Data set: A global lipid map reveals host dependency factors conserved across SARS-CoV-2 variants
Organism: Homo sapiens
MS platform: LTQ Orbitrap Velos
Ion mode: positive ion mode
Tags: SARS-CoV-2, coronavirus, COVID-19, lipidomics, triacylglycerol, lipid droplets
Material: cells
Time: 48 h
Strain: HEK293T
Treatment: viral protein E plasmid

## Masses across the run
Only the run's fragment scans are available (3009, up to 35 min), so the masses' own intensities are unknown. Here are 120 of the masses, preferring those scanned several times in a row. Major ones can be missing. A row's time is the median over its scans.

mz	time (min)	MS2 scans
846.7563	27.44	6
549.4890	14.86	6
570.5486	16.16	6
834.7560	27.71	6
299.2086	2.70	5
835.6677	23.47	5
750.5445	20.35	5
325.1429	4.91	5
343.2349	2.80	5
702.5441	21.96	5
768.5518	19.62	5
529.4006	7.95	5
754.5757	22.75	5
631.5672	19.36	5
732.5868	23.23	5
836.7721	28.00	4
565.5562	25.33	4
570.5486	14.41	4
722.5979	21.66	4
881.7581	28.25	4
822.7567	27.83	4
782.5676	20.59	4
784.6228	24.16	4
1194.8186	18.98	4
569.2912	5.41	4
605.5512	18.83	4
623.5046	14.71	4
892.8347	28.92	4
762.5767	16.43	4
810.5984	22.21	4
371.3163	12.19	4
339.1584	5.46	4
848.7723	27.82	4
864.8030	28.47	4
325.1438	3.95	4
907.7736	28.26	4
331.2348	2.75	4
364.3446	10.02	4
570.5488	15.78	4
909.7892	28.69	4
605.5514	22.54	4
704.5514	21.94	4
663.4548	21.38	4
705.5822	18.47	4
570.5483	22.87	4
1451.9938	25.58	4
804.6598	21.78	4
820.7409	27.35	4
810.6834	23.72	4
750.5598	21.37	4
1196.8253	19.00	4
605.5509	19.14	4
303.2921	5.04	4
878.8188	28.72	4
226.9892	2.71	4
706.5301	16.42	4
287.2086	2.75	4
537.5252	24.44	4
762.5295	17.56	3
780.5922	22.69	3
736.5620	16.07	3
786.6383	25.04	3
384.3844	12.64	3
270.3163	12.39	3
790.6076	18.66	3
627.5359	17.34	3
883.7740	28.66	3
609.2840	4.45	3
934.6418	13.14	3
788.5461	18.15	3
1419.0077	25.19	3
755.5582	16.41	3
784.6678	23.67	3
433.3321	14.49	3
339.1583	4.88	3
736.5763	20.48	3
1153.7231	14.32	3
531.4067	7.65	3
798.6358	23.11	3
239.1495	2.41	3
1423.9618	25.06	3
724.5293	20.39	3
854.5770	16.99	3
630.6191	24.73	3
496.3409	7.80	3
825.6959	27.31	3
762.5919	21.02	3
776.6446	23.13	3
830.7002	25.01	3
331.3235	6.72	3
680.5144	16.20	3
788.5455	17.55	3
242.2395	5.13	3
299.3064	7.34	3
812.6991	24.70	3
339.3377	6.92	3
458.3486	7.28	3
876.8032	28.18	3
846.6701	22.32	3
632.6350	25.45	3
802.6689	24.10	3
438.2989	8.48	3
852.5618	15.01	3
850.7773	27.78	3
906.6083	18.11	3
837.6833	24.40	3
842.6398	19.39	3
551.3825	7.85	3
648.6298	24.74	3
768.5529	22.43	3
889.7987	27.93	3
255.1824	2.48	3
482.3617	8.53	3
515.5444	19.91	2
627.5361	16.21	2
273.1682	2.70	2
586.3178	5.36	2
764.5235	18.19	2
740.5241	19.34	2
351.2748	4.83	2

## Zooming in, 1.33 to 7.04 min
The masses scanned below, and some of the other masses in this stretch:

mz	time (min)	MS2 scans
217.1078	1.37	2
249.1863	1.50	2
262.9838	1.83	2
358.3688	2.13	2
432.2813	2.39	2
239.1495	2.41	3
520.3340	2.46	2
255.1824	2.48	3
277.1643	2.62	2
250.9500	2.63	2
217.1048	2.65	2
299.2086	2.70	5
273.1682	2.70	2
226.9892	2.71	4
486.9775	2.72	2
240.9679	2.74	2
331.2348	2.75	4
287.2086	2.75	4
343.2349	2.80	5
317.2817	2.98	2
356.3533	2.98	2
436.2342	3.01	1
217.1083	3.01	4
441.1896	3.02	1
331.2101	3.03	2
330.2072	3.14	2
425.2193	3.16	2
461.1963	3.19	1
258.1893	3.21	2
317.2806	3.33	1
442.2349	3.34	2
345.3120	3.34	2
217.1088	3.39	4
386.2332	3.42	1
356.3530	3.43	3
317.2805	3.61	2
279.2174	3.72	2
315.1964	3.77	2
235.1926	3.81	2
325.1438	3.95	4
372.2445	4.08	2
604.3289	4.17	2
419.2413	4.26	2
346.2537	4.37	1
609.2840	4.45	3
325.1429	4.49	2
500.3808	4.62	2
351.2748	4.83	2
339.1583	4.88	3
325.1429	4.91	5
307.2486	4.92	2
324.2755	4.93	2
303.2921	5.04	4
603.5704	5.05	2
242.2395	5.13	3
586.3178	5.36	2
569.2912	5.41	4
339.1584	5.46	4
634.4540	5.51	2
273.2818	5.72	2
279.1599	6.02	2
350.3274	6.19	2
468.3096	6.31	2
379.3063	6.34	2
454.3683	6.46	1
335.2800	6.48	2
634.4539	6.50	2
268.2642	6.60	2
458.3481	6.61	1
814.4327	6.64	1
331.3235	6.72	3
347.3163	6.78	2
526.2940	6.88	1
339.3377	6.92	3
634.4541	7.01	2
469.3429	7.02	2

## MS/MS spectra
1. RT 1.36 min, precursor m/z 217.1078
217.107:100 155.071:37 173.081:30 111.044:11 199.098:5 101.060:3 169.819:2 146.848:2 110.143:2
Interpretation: C10H17O5+ fits the precursor's mass; [M+H]+ of C10H16O5. Structure not assigned.
Peaks: 217.107: C10H17O5+ (precursor); 199.098: C10H15O4+ (H2O lost); 173.081: C8H13O4+ (C2H4O lost); 155.071: C8H11O3+ (C2H6O2 lost); 111.044: C6H7O2+ (C4H10O3 lost); 101.060: C5H9O2+ (C5H8O3 lost)

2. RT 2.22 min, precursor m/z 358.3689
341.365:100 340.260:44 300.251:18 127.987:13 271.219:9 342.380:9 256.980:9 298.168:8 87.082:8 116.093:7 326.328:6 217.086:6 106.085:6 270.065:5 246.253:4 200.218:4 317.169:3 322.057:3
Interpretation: Ion formula C22H48NO2+; adduct and structure open. Estimated probability 0.93.

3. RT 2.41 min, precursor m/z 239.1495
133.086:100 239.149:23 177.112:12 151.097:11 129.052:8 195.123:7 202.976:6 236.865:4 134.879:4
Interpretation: pentaethylene glycol, OCCOCCOCCOCCOCCO; C10H22O6, [M+H]+. No standard was run. Estimated probability 0.93. Likely class: Organooxygen compounds.
Ranked candidates for C10H22O6 [M+H]+: pentaethylene glycol, OCCOCCOCCOCCOCCO 0.93; none of these 0.07
Peaks: 239.149: C10H23O6+ (precursor); 195.123: C8H19O5+ (C2H4O lost); 177.112: C8H17O4+ from *CCOCCOCCOCCO; 151.097: C6H15O4+ from *OCCOCCOCCO; 133.086: C6H13O3+ from *CCOCCOCCO

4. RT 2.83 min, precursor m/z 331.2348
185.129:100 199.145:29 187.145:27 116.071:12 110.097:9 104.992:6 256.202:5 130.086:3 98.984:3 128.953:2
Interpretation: Tentative formulas, best first: C15H31N4O4+, score 0.80. Top candidate: [M+H]+ of C15H30N4O4. Assuming C15H31N4O4+: assigned product ions: 256.202 C13H26N3O2+, 199.145 C10H19N2O2+, 187.145 C9H19N2O2+, 185.129 C9H17N2O2+, 116.071 C5H10NO2+, 110.097 C7H12N+.

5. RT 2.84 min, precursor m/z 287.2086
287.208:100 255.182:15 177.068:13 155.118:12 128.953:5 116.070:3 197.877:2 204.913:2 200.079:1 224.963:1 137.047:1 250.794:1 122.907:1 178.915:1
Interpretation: Precursor loses CH4O to 255.182. Fragments with one fitting formula: 155.118 C8H15N2O+.

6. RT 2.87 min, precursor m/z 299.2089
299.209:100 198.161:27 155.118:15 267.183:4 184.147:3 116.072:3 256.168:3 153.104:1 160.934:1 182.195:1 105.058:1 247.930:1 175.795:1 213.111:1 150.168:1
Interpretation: Precursor loses CH4O to 267.183. Fragments with one fitting formula: 155.118 C8H15N2O+. Tentative formulas, best first: C14H27N4O3+, score 0.09.

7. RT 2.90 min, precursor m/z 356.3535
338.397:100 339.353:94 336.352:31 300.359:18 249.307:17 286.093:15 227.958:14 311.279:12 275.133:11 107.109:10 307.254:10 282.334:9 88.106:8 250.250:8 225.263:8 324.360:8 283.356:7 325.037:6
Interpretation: Tentative composition C22H46NO2+. A better scan would help confirm this. Some main peaks are unassigned, so the spectrum may be mixed.

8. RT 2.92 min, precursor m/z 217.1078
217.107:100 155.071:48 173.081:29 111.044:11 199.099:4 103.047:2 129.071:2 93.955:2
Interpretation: [M+H]+ of C10H16O5; best candidate, uncertain: Lactone G (AA-DEG), O=C1CCCCC(=O)OCCOCCO1. A better scan would help confirm this. Estimated probability 0.57.
Ranked candidates: Lactone G (AA-DEG), O=C1CCCCC(=O)OCCOCCO1 as [M+H]+ 0.57; bis(2-hydroxyethyl) hexanedioate, O=C(CCCCC(=O)OCCO)OCCO as [M+H-H2O]+ 0.05; 6-[2-(2-hydroxyethoxy)ethoxy]-6-oxohexanoic acid, O=C(O)CCCCC(=O)OCCOCCO as [M+H-H2O]+ 0.04; none of these 0.34
Peaks: 217.107: C10H17O5+ (precursor); 173.081: C8H13O4+ (C2H4O lost); 155.071: C8H11O3+ (C2H6O2 lost); 111.044: C6H7O2+ (C4H10O3 lost)

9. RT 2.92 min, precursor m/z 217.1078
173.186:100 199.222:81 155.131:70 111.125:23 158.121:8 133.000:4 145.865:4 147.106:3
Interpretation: Tentative composition C10H17O5+. A better scan would help confirm this. Some main peaks are unassigned, so the spectrum may be mixed.

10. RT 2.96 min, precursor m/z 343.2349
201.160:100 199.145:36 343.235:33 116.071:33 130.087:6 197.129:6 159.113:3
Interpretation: Tentative formulas, best first: C16H31N4O4+, score 0.76. Top candidate: [M+H]+ of C16H30N4O4. Assuming C16H31N4O4+: peaks explained: 201.160 C10H21N2O2+, 199.145 C10H19N2O2+, 197.129 C10H17N2O2+, 130.087 C6H12NO2+, 116.071 C5H10NO2+.

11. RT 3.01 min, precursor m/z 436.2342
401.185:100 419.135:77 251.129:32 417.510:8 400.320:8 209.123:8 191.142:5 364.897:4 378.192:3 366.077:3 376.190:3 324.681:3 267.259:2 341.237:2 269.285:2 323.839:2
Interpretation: Ion formula C23H34NO7+; adduct and structure open. A better scan would help confirm this.

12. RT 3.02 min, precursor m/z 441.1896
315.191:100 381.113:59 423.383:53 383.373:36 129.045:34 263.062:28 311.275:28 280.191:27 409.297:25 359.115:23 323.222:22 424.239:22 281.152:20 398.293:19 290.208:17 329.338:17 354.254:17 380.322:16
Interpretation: Tentative composition C23H30NaO7+. This ion alone may not settle the call. Some main peaks are unassigned, so the spectrum may be mixed.

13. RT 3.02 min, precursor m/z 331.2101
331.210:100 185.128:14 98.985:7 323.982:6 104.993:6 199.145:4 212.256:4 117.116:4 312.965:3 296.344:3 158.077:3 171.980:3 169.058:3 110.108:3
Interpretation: Tentative composition C15H32NaO6+. This ion alone may not settle the call.

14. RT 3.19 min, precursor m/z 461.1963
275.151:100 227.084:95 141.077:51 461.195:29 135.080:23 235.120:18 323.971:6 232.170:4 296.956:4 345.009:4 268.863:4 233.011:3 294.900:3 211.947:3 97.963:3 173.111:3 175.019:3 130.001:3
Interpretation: Fragments with one fitting formula: 141.077 C5H9N4O+, 135.080 C9H11O+.

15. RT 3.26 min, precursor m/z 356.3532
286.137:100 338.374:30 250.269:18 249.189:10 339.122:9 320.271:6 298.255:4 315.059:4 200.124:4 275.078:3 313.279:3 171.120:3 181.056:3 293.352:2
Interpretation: Tentative composition C22H46NO2+. Some main peaks are unassigned, so the spectrum may be mixed.

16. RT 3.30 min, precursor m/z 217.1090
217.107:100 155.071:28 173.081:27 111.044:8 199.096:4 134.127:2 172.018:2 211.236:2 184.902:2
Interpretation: Fragments with one fitting formula: 173.081 C8H13O4+, 155.071 C8H11O3+, 111.044 C6H7O2+.

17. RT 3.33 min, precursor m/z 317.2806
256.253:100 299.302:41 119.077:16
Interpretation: Ion formula C17H37N2O3+; adduct and structure open. A better scan would help confirm this.

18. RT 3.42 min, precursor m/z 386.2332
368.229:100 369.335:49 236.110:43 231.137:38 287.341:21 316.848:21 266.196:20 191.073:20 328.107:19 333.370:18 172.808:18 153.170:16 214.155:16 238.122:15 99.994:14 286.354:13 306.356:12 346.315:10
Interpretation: Tentative composition C23H32NO4+. Some main peaks are unassigned, so the spectrum may be mixed.

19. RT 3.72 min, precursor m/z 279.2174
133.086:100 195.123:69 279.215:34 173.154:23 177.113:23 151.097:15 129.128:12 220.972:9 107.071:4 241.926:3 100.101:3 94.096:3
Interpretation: Ion C14H31O5+, likely [M+H]+ of C14H30O5; structure open. Estimated probability 0.97.
Ranked candidates for C14H30O5 [M+H]+: 2-[2-[2-(2-hexoxyethoxy)ethoxy]ethoxy]ethanol, CCCCCCOCCOCCOCCOCCO (in silico) 0.13; 2-[2-[2-[2-(3-methylpentoxy)ethoxy]ethoxy]ethoxy]ethanol, CCC(C)CCOCCOCCOCCOCCO 0.06; 2-[2-[2-[2-(4-methylpentoxy)ethoxy]ethoxy]ethoxy]ethanol, CC(C)CCCOCCOCCOCCOCCO 0.03; none of these 0.78
Peaks: 279.215: C14H31O5+ (precursor); 195.123: C8H19O5+ (C6H12 lost); 177.113: C8H17O4+ (C6H14O lost); 173.154: C10H21O2+ (C4H10O3 lost); 151.097: C6H15O4+ (C8H16O lost); 133.086: C6H13O3+ (C8H18O2 lost); 129.128: C8H17O+ (C6H14O4 lost); 107.071: C4H11O3+ (C10H20O2 lost)

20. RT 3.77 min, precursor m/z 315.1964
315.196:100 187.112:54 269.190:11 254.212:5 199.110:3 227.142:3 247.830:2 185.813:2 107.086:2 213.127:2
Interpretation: C20H26O3, seen as [M+H]+. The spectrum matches 1,4a-dimethyl-9-oxo-7-propan-2-yl-3,4,10,10a-tetrahydro-2H-phenanthrene-1-carboxylic acid, CC(C)c1ccc2c(c1)C(=O)CC1C(C)(C(=O)O)CCCC21C (MSI level 2). Compound class: Lipids and lipid-like molecules / Prenol lipids.
Peaks: 315.196: C20H27O3+ (precursor); 269.190: C19H25O+ (CH2O2 lost); 187.112: C13H15O+ (C7H12O2 lost)

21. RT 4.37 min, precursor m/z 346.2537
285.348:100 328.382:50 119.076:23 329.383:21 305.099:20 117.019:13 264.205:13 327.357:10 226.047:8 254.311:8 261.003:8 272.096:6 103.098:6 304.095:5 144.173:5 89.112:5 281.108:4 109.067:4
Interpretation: Fragments with one fitting formula: 117.019 C4H5O4+, 103.098 C3H11N4+.

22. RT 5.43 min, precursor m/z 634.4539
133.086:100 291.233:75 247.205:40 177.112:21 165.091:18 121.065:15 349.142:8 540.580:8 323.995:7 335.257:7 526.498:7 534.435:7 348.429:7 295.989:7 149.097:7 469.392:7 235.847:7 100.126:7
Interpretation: [M+NH4]+ of C33H60O10: Nonoxynol-9, CCCCCCCCCc1ccc(OCCOCCOCCOCCOCCOCCOCCOCCOCCO)cc1, or an isomer much like it. Estimated probability 0.95. Likely class: Phenol ethers.
Ranked candidates for C33H60O10 [M+NH4]+: Nonoxynol-9, CCCCCCCCCc1ccc(OCCOCCOCCOCCOCCOCCOCCOCCOCCO)cc1 0.36; CCC(C)CC(C)(CC)c1ccc(OCCOCCOCCOCCOCCOCCOCCOCCOCCO)cc1 0.06; CCC(C)CCC(CC)c1ccc(OCCOCCOCCOCCOCCOCCOCCOCCOCCO)cc1 0.05; CCCCCCC(C)(C)c1ccc(OCCOCCOCCOCCOCCOCCOCCOCCOCCO)cc1 0.04; none of these 0.49
Peaks: 291.233: C19H31O2+; 247.205: C17H27O+; 177.112: C8H17O4+; 165.091: C10H13O2+; 149.097: C10H13O+; 133.086: C6H13O3+; 121.065: C8H9O+

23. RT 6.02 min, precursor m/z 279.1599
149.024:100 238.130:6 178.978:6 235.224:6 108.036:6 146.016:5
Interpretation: Ion C16H23O4+, likely [M+H]+ of C16H22O4; structure open. Estimated probability 0.95.
Peaks: 149.024: C8H5O3+ (C8H18O lost)

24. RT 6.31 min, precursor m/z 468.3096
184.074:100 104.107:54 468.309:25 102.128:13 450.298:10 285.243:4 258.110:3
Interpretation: [M+H]+ of LPC 14:0, C22H46NO7P (rule-based lipid annotation).
Peaks: 468.309: C22H47NO7P+ (precursor); 450.298: C22H45NO6P+ (H2O lost); 184.074: C5H15NO4P+; 104.107: C5H14NO+; 102.128: C6H16N+

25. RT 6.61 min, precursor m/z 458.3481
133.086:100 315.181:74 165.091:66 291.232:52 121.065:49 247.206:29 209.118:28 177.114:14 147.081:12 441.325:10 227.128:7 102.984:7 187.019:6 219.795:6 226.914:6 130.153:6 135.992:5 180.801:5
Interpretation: Ion C25H48NO6+, likely [M+NH4]+ of C25H44O6; structure open. Estimated probability 0.99. Likely class: Benzene and substituted derivatives.
Ranked candidates for C25H44O6 [M+NH4]+: CCCCCCC(C)(C)c1ccc(OCCOCCOCCOCCOCCO)cc1 0.43; CCCCCCCCCc1ccc(OCCOCCOCCOCCOCCO)cc1 0.11; CCCCCC(C)(CC)c1ccc(OCCOCCOCCOCCOCCO)cc1 0.04; CCC(C)CCC(CC)c1ccc(OCCOCCOCCOCCOCCO)cc1 0.04; none of these 0.38
Peaks: 315.181: C16H27O6+ (C9H21N lost); 247.206: C17H27O+; 227.128: C12H19O4+; 209.118: C12H17O3+; 165.091: C10H13O2+; 147.081: C10H11O+; 121.065: C8H9O+

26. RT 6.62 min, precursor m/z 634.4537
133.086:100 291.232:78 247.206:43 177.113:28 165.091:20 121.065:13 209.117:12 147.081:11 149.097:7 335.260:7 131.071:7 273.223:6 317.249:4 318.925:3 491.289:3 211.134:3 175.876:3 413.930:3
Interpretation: [M+NH4]+ of C33H60O10: Nonoxynol-9, CCCCCCCCCc1ccc(OCCOCCOCCOCCOCCOCCOCCOCCOCCO)cc1, or an isomer much like it. Estimated probability 0.99. Likely class: Phenol ethers.
Ranked candidates for C33H60O10 [M+NH4]+: Nonoxynol-9, CCCCCCCCCc1ccc(OCCOCCOCCOCCOCCOCCOCCOCCOCCO)cc1 0.37; CCC(C)CC(C)(CC)c1ccc(OCCOCCOCCOCCOCCOCCOCCOCCOCCO)cc1 0.06; CCC(C)CCC(CC)c1ccc(OCCOCCOCCOCCOCCOCCOCCOCCOCCO)cc1 0.05; CCCCCCC(C)(C)c1ccc(OCCOCCOCCOCCOCCOCCOCCOCCOCCO)cc1 0.04; none of these 0.48
Peaks: 317.249: C21H33O2+; 291.232: C19H31O2+; 273.223: C19H29O+; 247.206: C17H27O+; 209.117: C12H17O3+; 177.113: C8H17O4+; 165.091: C10H13O2+; 149.097: C10H13O+; 147.081: C10H11O+; 133.086: C6H13O3+; 131.071: C6H11O3+; 121.065: C8H9O+

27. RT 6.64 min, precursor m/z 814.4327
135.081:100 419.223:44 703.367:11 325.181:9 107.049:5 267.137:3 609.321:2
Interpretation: [M+NH4]+ of C51H56O8; best candidate, uncertain: CC(C)(c1ccc(O)cc1)c1ccc(OCC(O)COc2ccc(C(C)(C)c3ccc(OCC(O)COc4ccc(C(C)(C)c5ccc(O)cc5)cc4)cc3)cc2)cc1. Estimated probability 0.59. Likely class: Benzene and substituted derivatives.
Ranked candidates for C51H56O8 [M+NH4]+: CC(C)(c1ccc(O)cc1)c1ccc(OCC(O)COc2ccc(C(C)(C)c3ccc(OCC(O)COc4ccc(C(C)(C)c5ccc(O)cc5)cc4)cc3)cc2)cc1 0.59; none of these 0.41
Peaks: 703.367: C48H49NO4+•; 419.223: C27H31O4+; 325.181: C21H25O3+; 135.081: C9H11O+; 107.049: C7H7O+

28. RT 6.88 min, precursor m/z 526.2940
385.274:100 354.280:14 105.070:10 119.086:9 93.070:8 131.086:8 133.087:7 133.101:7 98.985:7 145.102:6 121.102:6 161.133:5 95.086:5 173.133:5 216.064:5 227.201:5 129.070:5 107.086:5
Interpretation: [M+H]+ of LPE 22:6, C27H44NO7P (rule-based lipid annotation).
Peaks: 385.274: C25H37O3+ (C2H8NO4P lost); 354.280: C24H36NO+ (C3H9O6P lost); 227.201: C14H27O2+; 216.064: C5H15NO6P+; 173.133: C13H17+; 161.133: C12H17+; 145.102: C11H13+; 133.101: C10H13+; 131.086: C10H11+; 129.070: C10H9+; 121.102: C9H13+; 119.086: C9H11+; 107.086: C8H11+; 105.070: C8H9+; 98.985: H4O4P+; 95.086: C7H11+; 93.070: C7H9+

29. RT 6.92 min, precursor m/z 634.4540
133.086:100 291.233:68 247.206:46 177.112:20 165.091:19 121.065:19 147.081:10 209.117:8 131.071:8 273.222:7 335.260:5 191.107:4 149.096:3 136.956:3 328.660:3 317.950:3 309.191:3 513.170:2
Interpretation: [M+NH4]+ of C33H60O10: Nonoxynol-9, CCCCCCCCCc1ccc(OCCOCCOCCOCCOCCOCCOCCOCCOCCO)cc1, or an isomer much like it. Estimated probability 1.00. Likely class: Phenol ethers.
Ranked candidates for C33H60O10 [M+NH4]+: Nonoxynol-9, CCCCCCCCCc1ccc(OCCOCCOCCOCCOCCOCCOCCOCCOCCO)cc1 0.38; CCC(C)CC(C)(CC)c1ccc(OCCOCCOCCOCCOCCOCCOCCOCCOCCO)cc1 0.06; CCC(C)CCC(CC)c1ccc(OCCOCCOCCOCCOCCOCCOCCOCCOCCO)cc1 0.05; CCCCCCC(C)(C)c1ccc(OCCOCCOCCOCCOCCOCCOCCOCCOCCO)cc1 0.04; none of these 0.47
Peaks: 291.233: C19H31O2+; 273.222: C19H29O+; 247.206: C17H27O+; 209.117: C12H17O3+; 191.107: C12H15O2+; 177.112: C8H17O4+; 165.091: C10H13O2+; 147.081: C10H11O+; 133.086: C6H13O3+; 131.071: C6H11O3+; 121.065: C8H9O+

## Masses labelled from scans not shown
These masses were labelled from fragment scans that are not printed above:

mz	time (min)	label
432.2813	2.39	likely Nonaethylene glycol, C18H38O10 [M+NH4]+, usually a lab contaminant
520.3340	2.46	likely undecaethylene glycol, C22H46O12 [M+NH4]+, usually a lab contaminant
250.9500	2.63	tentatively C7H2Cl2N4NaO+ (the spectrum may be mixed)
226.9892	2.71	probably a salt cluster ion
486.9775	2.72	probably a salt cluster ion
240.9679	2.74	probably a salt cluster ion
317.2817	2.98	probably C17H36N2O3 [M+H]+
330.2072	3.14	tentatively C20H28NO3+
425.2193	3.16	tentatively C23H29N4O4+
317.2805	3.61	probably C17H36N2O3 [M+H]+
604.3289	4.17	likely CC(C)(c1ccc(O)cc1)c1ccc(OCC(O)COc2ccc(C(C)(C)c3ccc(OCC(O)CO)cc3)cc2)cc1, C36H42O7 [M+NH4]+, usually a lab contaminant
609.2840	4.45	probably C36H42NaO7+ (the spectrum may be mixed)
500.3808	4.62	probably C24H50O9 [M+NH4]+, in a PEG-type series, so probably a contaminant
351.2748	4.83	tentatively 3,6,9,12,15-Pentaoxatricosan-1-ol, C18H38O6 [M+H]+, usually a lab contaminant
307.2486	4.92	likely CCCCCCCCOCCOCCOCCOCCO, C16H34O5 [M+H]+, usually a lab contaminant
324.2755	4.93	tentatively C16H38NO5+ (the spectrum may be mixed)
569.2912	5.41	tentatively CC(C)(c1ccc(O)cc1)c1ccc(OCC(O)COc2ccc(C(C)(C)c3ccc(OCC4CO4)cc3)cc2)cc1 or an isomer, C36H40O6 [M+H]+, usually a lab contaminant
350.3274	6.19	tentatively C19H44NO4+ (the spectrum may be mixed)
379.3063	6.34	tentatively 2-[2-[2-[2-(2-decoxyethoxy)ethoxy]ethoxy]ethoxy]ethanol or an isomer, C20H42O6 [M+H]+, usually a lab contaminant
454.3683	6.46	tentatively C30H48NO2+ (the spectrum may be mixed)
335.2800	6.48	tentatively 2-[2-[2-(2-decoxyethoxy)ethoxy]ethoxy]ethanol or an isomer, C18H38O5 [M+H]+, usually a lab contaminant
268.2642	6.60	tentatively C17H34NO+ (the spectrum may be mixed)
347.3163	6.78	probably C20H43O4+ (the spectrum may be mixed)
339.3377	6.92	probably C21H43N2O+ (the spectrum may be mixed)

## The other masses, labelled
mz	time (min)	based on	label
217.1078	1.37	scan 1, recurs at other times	probably C10H16O5 [M+H]+ (perhaps background, or a peak's tail)
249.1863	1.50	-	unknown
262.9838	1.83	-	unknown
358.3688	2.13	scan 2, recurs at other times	C22H48NO2+ (perhaps background, or a peak's tail)
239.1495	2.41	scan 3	pentaethylene glycol, C10H22O6 [M+H]+, usually a lab contaminant
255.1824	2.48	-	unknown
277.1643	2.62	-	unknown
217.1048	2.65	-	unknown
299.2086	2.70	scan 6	unknown
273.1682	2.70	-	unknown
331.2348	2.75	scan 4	unknown
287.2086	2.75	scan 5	unknown
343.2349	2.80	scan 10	unknown
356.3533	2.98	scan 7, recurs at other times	tentatively C22H46NO2+ (the spectrum may be mixed) (perhaps background, or a peak's tail)
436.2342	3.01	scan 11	probably C23H34NO7+
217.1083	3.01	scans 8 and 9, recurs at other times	tentatively Lactone G (AA-DEG), C10H16O5 [M+H]+, usually a lab contaminant (perhaps background, or a peak's tail)
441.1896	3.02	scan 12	tentatively C23H30NaO7+ (the spectrum may be mixed)
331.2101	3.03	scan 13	tentatively C15H32NaO6+
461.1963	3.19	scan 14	unknown
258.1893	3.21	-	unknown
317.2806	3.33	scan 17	probably C17H37N2O3+
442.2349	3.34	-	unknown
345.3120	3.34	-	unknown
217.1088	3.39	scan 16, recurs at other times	unknown (perhaps background, or a peak's tail)
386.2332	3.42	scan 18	tentatively C23H32NO4+ (the spectrum may be mixed)
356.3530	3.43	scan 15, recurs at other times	tentatively C22H46NO2+ (the spectrum may be mixed) (perhaps background, or a peak's tail)
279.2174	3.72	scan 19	probably C14H30O5 [M+H]+
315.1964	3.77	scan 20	putatively 1,4a-dimethyl-9-oxo-7-propan-2-yl-3,4,10,10a-tetrahydro-2H-phenanthrene-1-carboxylic acid, C20H26O3 [M+H]+
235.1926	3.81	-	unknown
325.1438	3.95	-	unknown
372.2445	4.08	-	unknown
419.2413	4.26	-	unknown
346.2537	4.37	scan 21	unknown
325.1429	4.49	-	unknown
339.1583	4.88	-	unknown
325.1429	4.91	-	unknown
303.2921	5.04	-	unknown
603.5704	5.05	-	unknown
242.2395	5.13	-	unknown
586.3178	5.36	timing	probably [M+NH4]+ of the molecule that gives 569.2912 (C36H40O6), usually a lab contaminant
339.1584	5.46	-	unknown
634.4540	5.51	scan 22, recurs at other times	Nonoxynol-9 or an isomer, C33H60O10 [M+NH4]+, usually a lab contaminant (perhaps background, or a peak's tail)
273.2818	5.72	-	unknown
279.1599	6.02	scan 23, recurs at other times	probably C16H22O4 [M+H]+ (perhaps background, or a peak's tail)
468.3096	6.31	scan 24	LPC 14:0, C22H46NO7P [M+H]+
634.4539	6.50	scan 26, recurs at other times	Nonoxynol-9 or an isomer, C33H60O10 [M+NH4]+, usually a lab contaminant (perhaps background, or a peak's tail)
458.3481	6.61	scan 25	probably C25H44O6 [M+NH4]+
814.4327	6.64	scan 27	tentatively CC(C)(c1ccc(O)cc1)c1ccc(OCC(O)COc2ccc(C(C)(C)c3ccc(OCC(O)COc4ccc(C(C)(C)c5ccc(O)cc5)cc4)cc3)cc2)cc1, C51H56O8 [M+NH4]+, usually a lab contaminant
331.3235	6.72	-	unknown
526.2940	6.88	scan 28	LPE 22:6, C27H44NO7P [M+H]+
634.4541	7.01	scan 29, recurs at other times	Nonoxynol-9 or an isomer, C33H60O10 [M+NH4]+, usually a lab contaminant (perhaps background, or a peak's tail)
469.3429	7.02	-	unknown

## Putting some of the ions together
- At 5.41 min, 2 masses probably come from one molecule, tentatively CC(C)(c1ccc(O)cc1)c1ccc(OCC(O)COc2ccc(C(C)(C)c3ccc(OCC4CO4)cc3)cc2)cc1 or an isomer (C36H40O6), usually a lab contaminant: 569.2912 [M+H]+ and 586.3178 [M+NH4]+.